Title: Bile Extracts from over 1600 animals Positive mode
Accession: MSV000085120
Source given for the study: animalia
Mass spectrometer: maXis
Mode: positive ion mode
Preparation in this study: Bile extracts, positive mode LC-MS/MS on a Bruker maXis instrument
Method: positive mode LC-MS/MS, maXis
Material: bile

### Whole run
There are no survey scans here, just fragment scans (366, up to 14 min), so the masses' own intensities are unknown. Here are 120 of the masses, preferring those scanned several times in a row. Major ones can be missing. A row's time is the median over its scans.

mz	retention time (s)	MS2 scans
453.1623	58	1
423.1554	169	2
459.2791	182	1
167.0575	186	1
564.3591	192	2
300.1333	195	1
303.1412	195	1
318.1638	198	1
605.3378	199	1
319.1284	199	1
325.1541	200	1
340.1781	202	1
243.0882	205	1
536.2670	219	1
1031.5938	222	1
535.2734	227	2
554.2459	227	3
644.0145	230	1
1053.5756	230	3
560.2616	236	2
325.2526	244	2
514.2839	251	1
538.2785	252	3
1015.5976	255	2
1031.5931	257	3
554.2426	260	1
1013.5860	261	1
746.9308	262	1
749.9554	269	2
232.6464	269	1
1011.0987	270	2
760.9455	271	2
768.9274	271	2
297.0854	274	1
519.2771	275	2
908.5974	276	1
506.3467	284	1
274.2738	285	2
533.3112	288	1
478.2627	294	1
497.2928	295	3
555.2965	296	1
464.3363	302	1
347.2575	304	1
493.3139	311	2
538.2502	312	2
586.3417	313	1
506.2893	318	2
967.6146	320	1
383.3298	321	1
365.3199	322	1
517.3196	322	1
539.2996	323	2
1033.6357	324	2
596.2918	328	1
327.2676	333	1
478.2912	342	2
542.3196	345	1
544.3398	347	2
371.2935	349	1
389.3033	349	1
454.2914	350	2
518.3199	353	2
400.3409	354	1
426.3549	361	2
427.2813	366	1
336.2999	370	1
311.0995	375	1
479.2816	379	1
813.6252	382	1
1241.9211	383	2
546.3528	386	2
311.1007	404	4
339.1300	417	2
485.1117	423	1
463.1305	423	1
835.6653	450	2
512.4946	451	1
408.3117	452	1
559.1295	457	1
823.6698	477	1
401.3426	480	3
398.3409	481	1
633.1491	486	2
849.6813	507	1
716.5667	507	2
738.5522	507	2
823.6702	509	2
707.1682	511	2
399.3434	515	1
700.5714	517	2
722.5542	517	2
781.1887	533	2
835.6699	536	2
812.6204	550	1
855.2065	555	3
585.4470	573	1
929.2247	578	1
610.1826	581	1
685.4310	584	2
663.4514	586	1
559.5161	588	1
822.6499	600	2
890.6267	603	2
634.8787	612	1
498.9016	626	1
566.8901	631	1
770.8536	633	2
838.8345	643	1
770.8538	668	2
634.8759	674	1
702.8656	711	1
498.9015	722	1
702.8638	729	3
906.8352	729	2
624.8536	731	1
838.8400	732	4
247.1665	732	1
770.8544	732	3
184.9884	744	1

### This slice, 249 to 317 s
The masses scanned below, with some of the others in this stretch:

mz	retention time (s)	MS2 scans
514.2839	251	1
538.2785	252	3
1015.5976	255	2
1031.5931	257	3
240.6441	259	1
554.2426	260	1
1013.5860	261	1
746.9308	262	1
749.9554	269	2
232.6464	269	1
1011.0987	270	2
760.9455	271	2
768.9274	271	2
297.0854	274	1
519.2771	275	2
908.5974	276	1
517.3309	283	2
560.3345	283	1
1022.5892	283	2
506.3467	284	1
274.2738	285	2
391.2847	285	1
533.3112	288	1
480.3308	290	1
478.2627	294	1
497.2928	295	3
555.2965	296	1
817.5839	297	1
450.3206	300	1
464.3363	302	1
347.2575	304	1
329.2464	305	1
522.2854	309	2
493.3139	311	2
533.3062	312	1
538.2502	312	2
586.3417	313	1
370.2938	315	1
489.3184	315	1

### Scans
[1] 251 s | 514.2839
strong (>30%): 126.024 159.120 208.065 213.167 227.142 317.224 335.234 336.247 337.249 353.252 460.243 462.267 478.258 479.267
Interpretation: Tentatively 7-oxo-taurodeoxycholate, CC(CCC(=O)NCCS(=O)(=O)O)C1CCC2C3C(=O)CC4CC(O)CCC4(C)C3CC(O)C12C (C26H43NO7S, [M+H]+). Class: Steroids and steroid derivatives. A better scan would help confirm this.
Candidates for C26H43NO7S [M+H]+, with the chance of each: 7-oxo-taurodeoxycholate, CC(CCC(=O)NCCS(=O)(=O)O)C1CCC2C3C(=O)CC4CC(O)CCC4(C)C3CC(O)C12C (0.65); none of these (0.35)
Peaks: 126.024: C2H8NO3S+; 159.120: C9H19S+; 208.065: C7H14NO4S+; 227.142: C16H19O+; 317.224: C24H29+; 460.243: C22H38NO7S+ (loss of C4H6)

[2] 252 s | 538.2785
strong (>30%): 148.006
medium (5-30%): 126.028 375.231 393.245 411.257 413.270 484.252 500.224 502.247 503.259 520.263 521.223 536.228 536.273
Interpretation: Best ion formula, uncertain: C26H45NNaO7S+.

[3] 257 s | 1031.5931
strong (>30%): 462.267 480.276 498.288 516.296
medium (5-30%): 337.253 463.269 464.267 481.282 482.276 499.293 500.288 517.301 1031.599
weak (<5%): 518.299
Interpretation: The ion is C52H91N2O14S2+.

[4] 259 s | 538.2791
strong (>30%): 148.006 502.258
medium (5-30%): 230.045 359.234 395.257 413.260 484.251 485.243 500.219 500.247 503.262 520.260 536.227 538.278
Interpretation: Likely formula C26H45NO7S ([M+Na]+, ion C26H45NNaO7S+).
Candidates for C26H45NO7S [M+Na]+, with the chance of each: CC(CCC(=O)NCCS(=O)(=O)O)C1CCC2C3C(O)CC4CC(O)CCC4(C)C3(O)CCC12C (0.06); CC(CCC(=O)NCCS(=O)(=O)O)C1CCC2C3(O)CCC4CC(O)CCC4(C)C3CC(O)C12C (0.05); CC(CCC(=O)NCCS(=O)(=O)O)C1C(O)CC2C3C(O)CC4CC(O)CCC4(C)C3CCC21C (0.05); CC(CCC(=O)NCCS(=O)(=O)O)C1CCC2(O)C3C(O)CC4CC(O)CCC4(C)C3CCC12C (0.05); none of these (0.79)

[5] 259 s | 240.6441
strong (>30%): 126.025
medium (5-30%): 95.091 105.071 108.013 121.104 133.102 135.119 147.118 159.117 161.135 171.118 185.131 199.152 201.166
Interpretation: Unknown.

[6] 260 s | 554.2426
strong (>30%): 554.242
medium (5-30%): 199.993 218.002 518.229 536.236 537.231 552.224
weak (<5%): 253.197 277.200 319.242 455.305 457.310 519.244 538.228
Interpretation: Losses from the precursor: H2O to 536.236, 2 H2O to 518.229.

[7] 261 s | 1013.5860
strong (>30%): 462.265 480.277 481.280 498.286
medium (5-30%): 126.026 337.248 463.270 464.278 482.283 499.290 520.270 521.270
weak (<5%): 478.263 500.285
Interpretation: Best ion formula, uncertain: C52H89N2O13S2+. This ion alone may not settle the call.

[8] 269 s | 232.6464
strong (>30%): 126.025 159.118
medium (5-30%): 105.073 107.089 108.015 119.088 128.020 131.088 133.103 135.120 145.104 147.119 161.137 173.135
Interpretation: Unknown.

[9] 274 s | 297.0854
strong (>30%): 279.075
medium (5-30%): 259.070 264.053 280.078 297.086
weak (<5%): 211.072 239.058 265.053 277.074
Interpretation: Level 2: Flunixin | C14H11F3N2O2 | [M+H]+ | Cc1c(Nc2ncccc2C(=O)O)cccc1C(F)(F)F.
Peaks: 211.072: C12H10F3+ (loss of C2H2N2O2); 279.075: C14H10F3N2O+ (loss of H2O); 297.086: C14H12F3N2O2+ (precursor)

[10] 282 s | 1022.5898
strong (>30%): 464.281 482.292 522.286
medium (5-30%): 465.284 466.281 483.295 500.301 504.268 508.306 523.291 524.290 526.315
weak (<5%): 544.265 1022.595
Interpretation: Best ion formula, uncertain: C52H90N2NaO12S2+. The selected precursor is its M+1 isotope peak.

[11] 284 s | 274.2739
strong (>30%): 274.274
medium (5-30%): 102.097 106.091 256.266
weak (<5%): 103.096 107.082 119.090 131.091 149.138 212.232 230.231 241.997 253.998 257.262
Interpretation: The ion is C16H36NO2+. A better scan would help confirm this.

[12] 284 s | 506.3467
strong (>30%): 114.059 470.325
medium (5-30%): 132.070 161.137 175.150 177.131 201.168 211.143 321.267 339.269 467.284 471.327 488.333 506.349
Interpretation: Best ion formula, uncertain: C29H48NO6+.

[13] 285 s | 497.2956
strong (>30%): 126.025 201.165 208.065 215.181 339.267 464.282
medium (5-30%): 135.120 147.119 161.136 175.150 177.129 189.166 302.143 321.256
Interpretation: Likely formula C27H48O8S ([M+H-2H2O]+, ion C27H45O6S+). Class: Steroids and steroid derivatives. A better scan would help confirm this.
Candidates for C27H48O8S [M+H-2H2O]+, with the chance of each: CC(COS(=O)(=O)O)C(O)CCC(C)C1CCC2C3C(O)CC4CC(O)CCC4(C)C3CC(O)C12C (0.04); CC(CO)C(CCC(C)C1CCC2C3C(O)CC4CC(O)CCC4(C)C3CC(O)C12C)OS(=O)(=O)O (in silico) (0.03); 5b-Cyprinol sulfate, CC(CCCC(CO)COS(=O)(=O)O)C1CCC2C3C(O)CC4CC(O)CCC4(C)C3CC(O)C12C (0.03); none of these (0.90)
Peaks: 147.119: C11H15+; 161.136: C9H21S+; 175.150: C13H19+; 177.129: C12H17O+; 201.165: C15H21+; 215.181: C16H23+; 321.256: C24H33+; 339.267: C24H35O+

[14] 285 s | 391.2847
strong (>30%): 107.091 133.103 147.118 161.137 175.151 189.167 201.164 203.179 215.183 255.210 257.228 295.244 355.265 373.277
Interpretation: Likely formula C24H38O4 ([M+H]+, ion C24H39O4+). Class: Steroids and steroid derivatives.
Candidates, with the chance of each: Haemulcholate, CC(C(O)CC(=O)O)C1CCC2C3C(O)CC4CC(O)CCC4(C)C3CCC12C as [M+H-H2O]+ (0.19); CC(C(O)CC(=O)O)C1CCC2C3C(O)C=C4CCCCC4(C)C3CCC12C as [M+H]+ (0.09); CC12CCC(O)CC1CC(O)C1C2CCC2(C)C1CCC2C1(C)CC1C(=O)O as [M+H]+ (0.04); none of these (0.68)
Peaks: 133.103: C10H13+; 147.118: C11H15+; 175.151: C13H19+; 201.164: C15H21+ (loss of C9H18O4); 203.179: C15H23+ (loss of C9H16O4); 255.210: C19H27+ (loss of C5H12O4); 257.228: C19H29+ (loss of C5H10O4); 295.244: C22H31+; 355.265: C24H35O2+ (loss of 2 H2O); 373.277: C24H37O3+ (loss of H2O)

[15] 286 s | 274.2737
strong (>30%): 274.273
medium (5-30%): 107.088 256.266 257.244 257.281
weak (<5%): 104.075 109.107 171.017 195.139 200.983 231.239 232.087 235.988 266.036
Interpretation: Best ion formula, uncertain: C16H36NO2+.

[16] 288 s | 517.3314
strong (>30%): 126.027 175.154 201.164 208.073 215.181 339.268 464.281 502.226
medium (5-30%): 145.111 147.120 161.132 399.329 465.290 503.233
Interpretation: Likely formula C26H45NO6S ([M+NH4]+, ion C26H49N2O6S+). Class: Steroids and steroid derivatives.
Candidates for C26H45NO6S [M+NH4]+, with the chance of each: Taurodeoxycholic acid, CC(CCC(=O)NCCS(=O)(=O)O)C1CCC2C3CCC4CC(O)CCC4(C)C3CC(O)C12C (0.20); CC(CCC(=O)NCCS(=O)(=O)O)C1CCC2C1C(C)CC1C2C(O)CC2CC(O)CCC21C (0.09); CC(CCC(=O)NCCS(=O)(=O)O)C1CCC2C3C(O)CC4C(O)CCCC4(C)C3CCC12C (0.05); none of these (0.66)
Peaks: 147.120: C8H19S+; 161.132: C12H17+; 175.154: C10H23S+; 201.164: C15H21+; 215.181: C16H23+; 399.329: C24H47O2S+ (loss of C2H2N2O4); 464.281: C26H42NO4S+ (loss of 2 H2O + NH3)

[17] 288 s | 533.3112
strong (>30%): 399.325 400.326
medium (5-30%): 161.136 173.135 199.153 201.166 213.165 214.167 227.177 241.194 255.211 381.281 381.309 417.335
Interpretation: The ion is C27H49O8S+. Much of the strong signal is not assigned to this ion.

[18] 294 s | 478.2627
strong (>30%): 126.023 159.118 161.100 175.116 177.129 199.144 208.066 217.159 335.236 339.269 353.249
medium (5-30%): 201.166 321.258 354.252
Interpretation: Likely formula C26H43NO7S ([M+H-2H2O]+, ion C26H40NO5S+).
Peaks: 126.023: C2H8NO3S+; 159.118: C12H15+; 161.100: C8H17OS+; 175.116: C9H19OS+; 177.129: C12H17O+; 208.066: C7H14NO4S+; 217.159: C15H21O+; 321.258: C24H33+ (loss of C2H7NO5S); 335.236: C24H31O+; 339.269: C24H35O+ (loss of C2H5NO4S)

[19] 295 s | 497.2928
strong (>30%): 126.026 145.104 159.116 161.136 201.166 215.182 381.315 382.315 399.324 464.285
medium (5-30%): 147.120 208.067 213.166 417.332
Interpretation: The ion is C27H45O6S+.
Peaks: 145.104: C8H17S+; 147.120: C8H19S+; 159.116: C12H15+; 161.136: C9H21S+; 201.166: C15H21+; 399.324: C27H43O2+ (loss of H2O4S)

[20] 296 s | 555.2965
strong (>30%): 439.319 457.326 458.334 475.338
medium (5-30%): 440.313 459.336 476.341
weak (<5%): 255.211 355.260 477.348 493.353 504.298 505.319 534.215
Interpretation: Likely formula C27H48O8S ([M+Na]+, ion C27H48NaO8S+).
Candidates for C27H48O8S [M+Na]+, with the chance of each: CC(CO)C(CCC(C)C1CCC2C3C(O)CC4CC(O)CCC4(C)C3CC(O)C12C)OS(=O)(=O)O (in silico) (0.07); CC(CCCC(CO)CO)C1CCC2C3C(O)CC4CC(OS(=O)(=O)O)CCC4(C)C3CC(O)C12C (0.03); none of these (0.90)
Peaks: 355.260: C22H36NaO2+; 439.319: C24H48NaO3S+ (loss of C3O5); 457.326: C27H46NaO4+ (loss of H2O4S); 475.338: C27H48NaO5+ (loss of SO3)

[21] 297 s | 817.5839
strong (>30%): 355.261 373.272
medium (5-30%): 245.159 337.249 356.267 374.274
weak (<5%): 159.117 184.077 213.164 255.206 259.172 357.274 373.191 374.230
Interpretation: The ion is C48H81O10+.
Peaks: 213.164: C16H21+; 355.261: C24H35O2+; 373.272: C24H37O3+

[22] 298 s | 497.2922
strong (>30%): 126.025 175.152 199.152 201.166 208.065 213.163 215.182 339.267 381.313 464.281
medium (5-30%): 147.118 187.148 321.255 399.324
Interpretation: The ion is C27H45O6S+.
Peaks: 147.118: C11H15+; 175.152: C10H23S+; 187.148: C14H19+; 199.152: C12H23S+; 213.163: C16H21+; 339.267: C24H35O+; 399.324: C27H43O2+ (loss of H2O4S)

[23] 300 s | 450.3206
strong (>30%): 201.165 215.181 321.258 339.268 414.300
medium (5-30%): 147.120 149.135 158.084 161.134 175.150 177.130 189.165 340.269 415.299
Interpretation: Likely Glycoursodeoxycholic acid, CC(CCC(=O)NCC(=O)O)C1CCC2C3C(O)CC4CC(O)CCC4(C)C3CCC12C (C26H43NO5, [M+H]+). Class: Steroids and steroid derivatives.
Candidates for C26H43NO5 [M+H]+, with the chance of each: Glycoursodeoxycholic acid, CC(CCC(=O)NCC(=O)O)C1CCC2C3C(O)CC4CC(O)CCC4(C)C3CCC12C (0.84); glycodeoxycholic acid, CC(CCC(=O)NCC(=O)O)C1CCC2C3CCC4CC(O)CCC4(C)C3CC(O)C12C (0.03); none of these (0.13)
Peaks: 149.135: C11H17+; 161.134: C12H17+; 175.150: C13H19+; 177.130: C12H17O+; 189.165: C14H21+; 201.165: C15H21+; 215.181: C16H23+; 321.258: C24H33+; 339.268: C24H35O+; 414.300: C26H40NO3+ (loss of 2 H2O)

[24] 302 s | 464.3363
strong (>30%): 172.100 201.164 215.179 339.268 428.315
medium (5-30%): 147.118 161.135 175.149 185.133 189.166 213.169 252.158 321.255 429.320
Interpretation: Tentatively Ala-DCA, CC(NC(=O)CCC(C)C1CCC2C3CCC4CC(O)CCC4(C)C3CC(O)C12C)C(=O)O or a related isomer (C27H45NO5, [M+H]+).
Peaks: 147.118: C11H15+; 161.135: C12H17+; 175.149: C13H19+; 185.133: C14H17+; 189.166: C14H21+; 201.164: C15H21+; 215.179: C16H23+; 252.158: C14H22NO3+; 339.268: C24H35O+; 428.315: C27H42NO3+ (loss of 2 H2O)

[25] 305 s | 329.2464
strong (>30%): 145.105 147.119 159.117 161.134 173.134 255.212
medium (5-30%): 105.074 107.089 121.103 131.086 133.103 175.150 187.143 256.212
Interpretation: The ion is C22H33O2+. Class: Steroids and steroid derivatives.
Peaks: 121.103: C9H13+; 131.086: C10H11+ (loss of C12H22O2); 133.103: C10H13+ (loss of C12H20O2); 147.119: C11H15+ (loss of C11H18O2); 159.117: C12H15+ (loss of C10H18O2); 161.134: C12H17+ (loss of C10H16O2); 173.134: C13H17+ (loss of C9H16O2); 175.150: C13H19+ (loss of C9H14O2); 255.212: C19H27+ (loss of C3H6O2)

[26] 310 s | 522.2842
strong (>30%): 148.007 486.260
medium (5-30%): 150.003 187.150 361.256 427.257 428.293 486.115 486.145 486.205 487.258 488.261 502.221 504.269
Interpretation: Likely formula C26H45NO6S ([M+Na]+, ion C26H45NNaO6S+).

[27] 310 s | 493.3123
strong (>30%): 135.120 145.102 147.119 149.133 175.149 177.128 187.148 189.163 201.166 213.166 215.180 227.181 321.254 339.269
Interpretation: Small ions: 145.102 C11H13+.

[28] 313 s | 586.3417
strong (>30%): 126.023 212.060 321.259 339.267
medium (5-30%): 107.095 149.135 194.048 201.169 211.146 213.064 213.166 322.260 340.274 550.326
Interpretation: Likely formula C30H51NO8S ([M+H]+, ion C30H52NO8S+). A better scan would help confirm this.
Peaks: 126.023: C2H8NO3S+; 201.169: C12H25S+; 212.060: C6H14NO5S+; 339.267: C24H35O+; 550.326: C30H48NO6S+ (loss of 2 H2O)

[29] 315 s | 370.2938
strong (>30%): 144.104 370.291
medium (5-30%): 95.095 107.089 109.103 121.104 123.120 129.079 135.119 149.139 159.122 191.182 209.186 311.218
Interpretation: Small ions: 149.139 C5H17N4O+, 144.104 C7H14NO2+, 135.119 C10H15+, 109.103 C8H13+.

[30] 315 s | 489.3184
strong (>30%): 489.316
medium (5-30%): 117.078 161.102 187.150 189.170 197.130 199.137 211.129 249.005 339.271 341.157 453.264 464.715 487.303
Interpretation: The ion is C27H46NaO6+. A better scan would help confirm this.

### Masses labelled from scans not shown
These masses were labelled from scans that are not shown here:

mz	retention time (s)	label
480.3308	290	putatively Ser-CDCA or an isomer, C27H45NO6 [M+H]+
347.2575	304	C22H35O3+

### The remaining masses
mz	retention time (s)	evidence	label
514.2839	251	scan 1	tentatively 7-oxo-taurodeoxycholate, C26H43NO7S [M+H]+
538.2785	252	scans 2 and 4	probably C26H45NO7S [M+Na]+
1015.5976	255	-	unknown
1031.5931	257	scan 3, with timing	probably [2M+H]+ of the molecule that gives 538.2785 (C26H45NO7S)
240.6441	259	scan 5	unknown
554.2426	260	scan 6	unknown
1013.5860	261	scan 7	tentatively C52H89N2O13S2+
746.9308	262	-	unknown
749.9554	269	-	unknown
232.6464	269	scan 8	unknown
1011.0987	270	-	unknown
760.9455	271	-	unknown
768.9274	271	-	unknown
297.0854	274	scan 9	putatively Flunixin, C14H11F3N2O2 [M+H]+
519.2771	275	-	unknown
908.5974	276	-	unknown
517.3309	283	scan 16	probably C26H45NO6S [M+NH4]+
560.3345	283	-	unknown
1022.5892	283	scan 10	perhaps an isotope peak of C52H90N2NaO12S2+
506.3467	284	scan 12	tentatively C29H48NO6+
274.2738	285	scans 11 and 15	probably C16H36NO2+
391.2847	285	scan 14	probably C24H38O4 [M+H]+
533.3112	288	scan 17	probably C27H49O8S+ (the spectrum may be mixed)
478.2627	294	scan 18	probably C26H43NO7S [M+H-2H2O]+
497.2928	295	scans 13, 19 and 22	probably C27H48O8S [M+H-2H2O]+
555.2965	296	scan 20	probably C27H48O8S [M+Na]+
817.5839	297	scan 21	C48H81O10+
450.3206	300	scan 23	likely Glycoursodeoxycholic acid, C26H43NO5 [M+H]+
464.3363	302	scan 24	tentatively Ala-DCA or an isomer, C27H45NO5 [M+H]+
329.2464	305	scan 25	C22H33O2+
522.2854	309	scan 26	probably C26H45NO6S [M+Na]+
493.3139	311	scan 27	unknown
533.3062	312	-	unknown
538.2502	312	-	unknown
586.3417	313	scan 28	probably C30H51NO8S [M+H]+
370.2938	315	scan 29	unknown
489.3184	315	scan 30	probably C27H46NaO6+

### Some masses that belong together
- At 252 s, 2 masses probably come from one molecule, C26H45NO7S: 538.2785 [M+Na]+ and 1031.5931 [2M+H]+.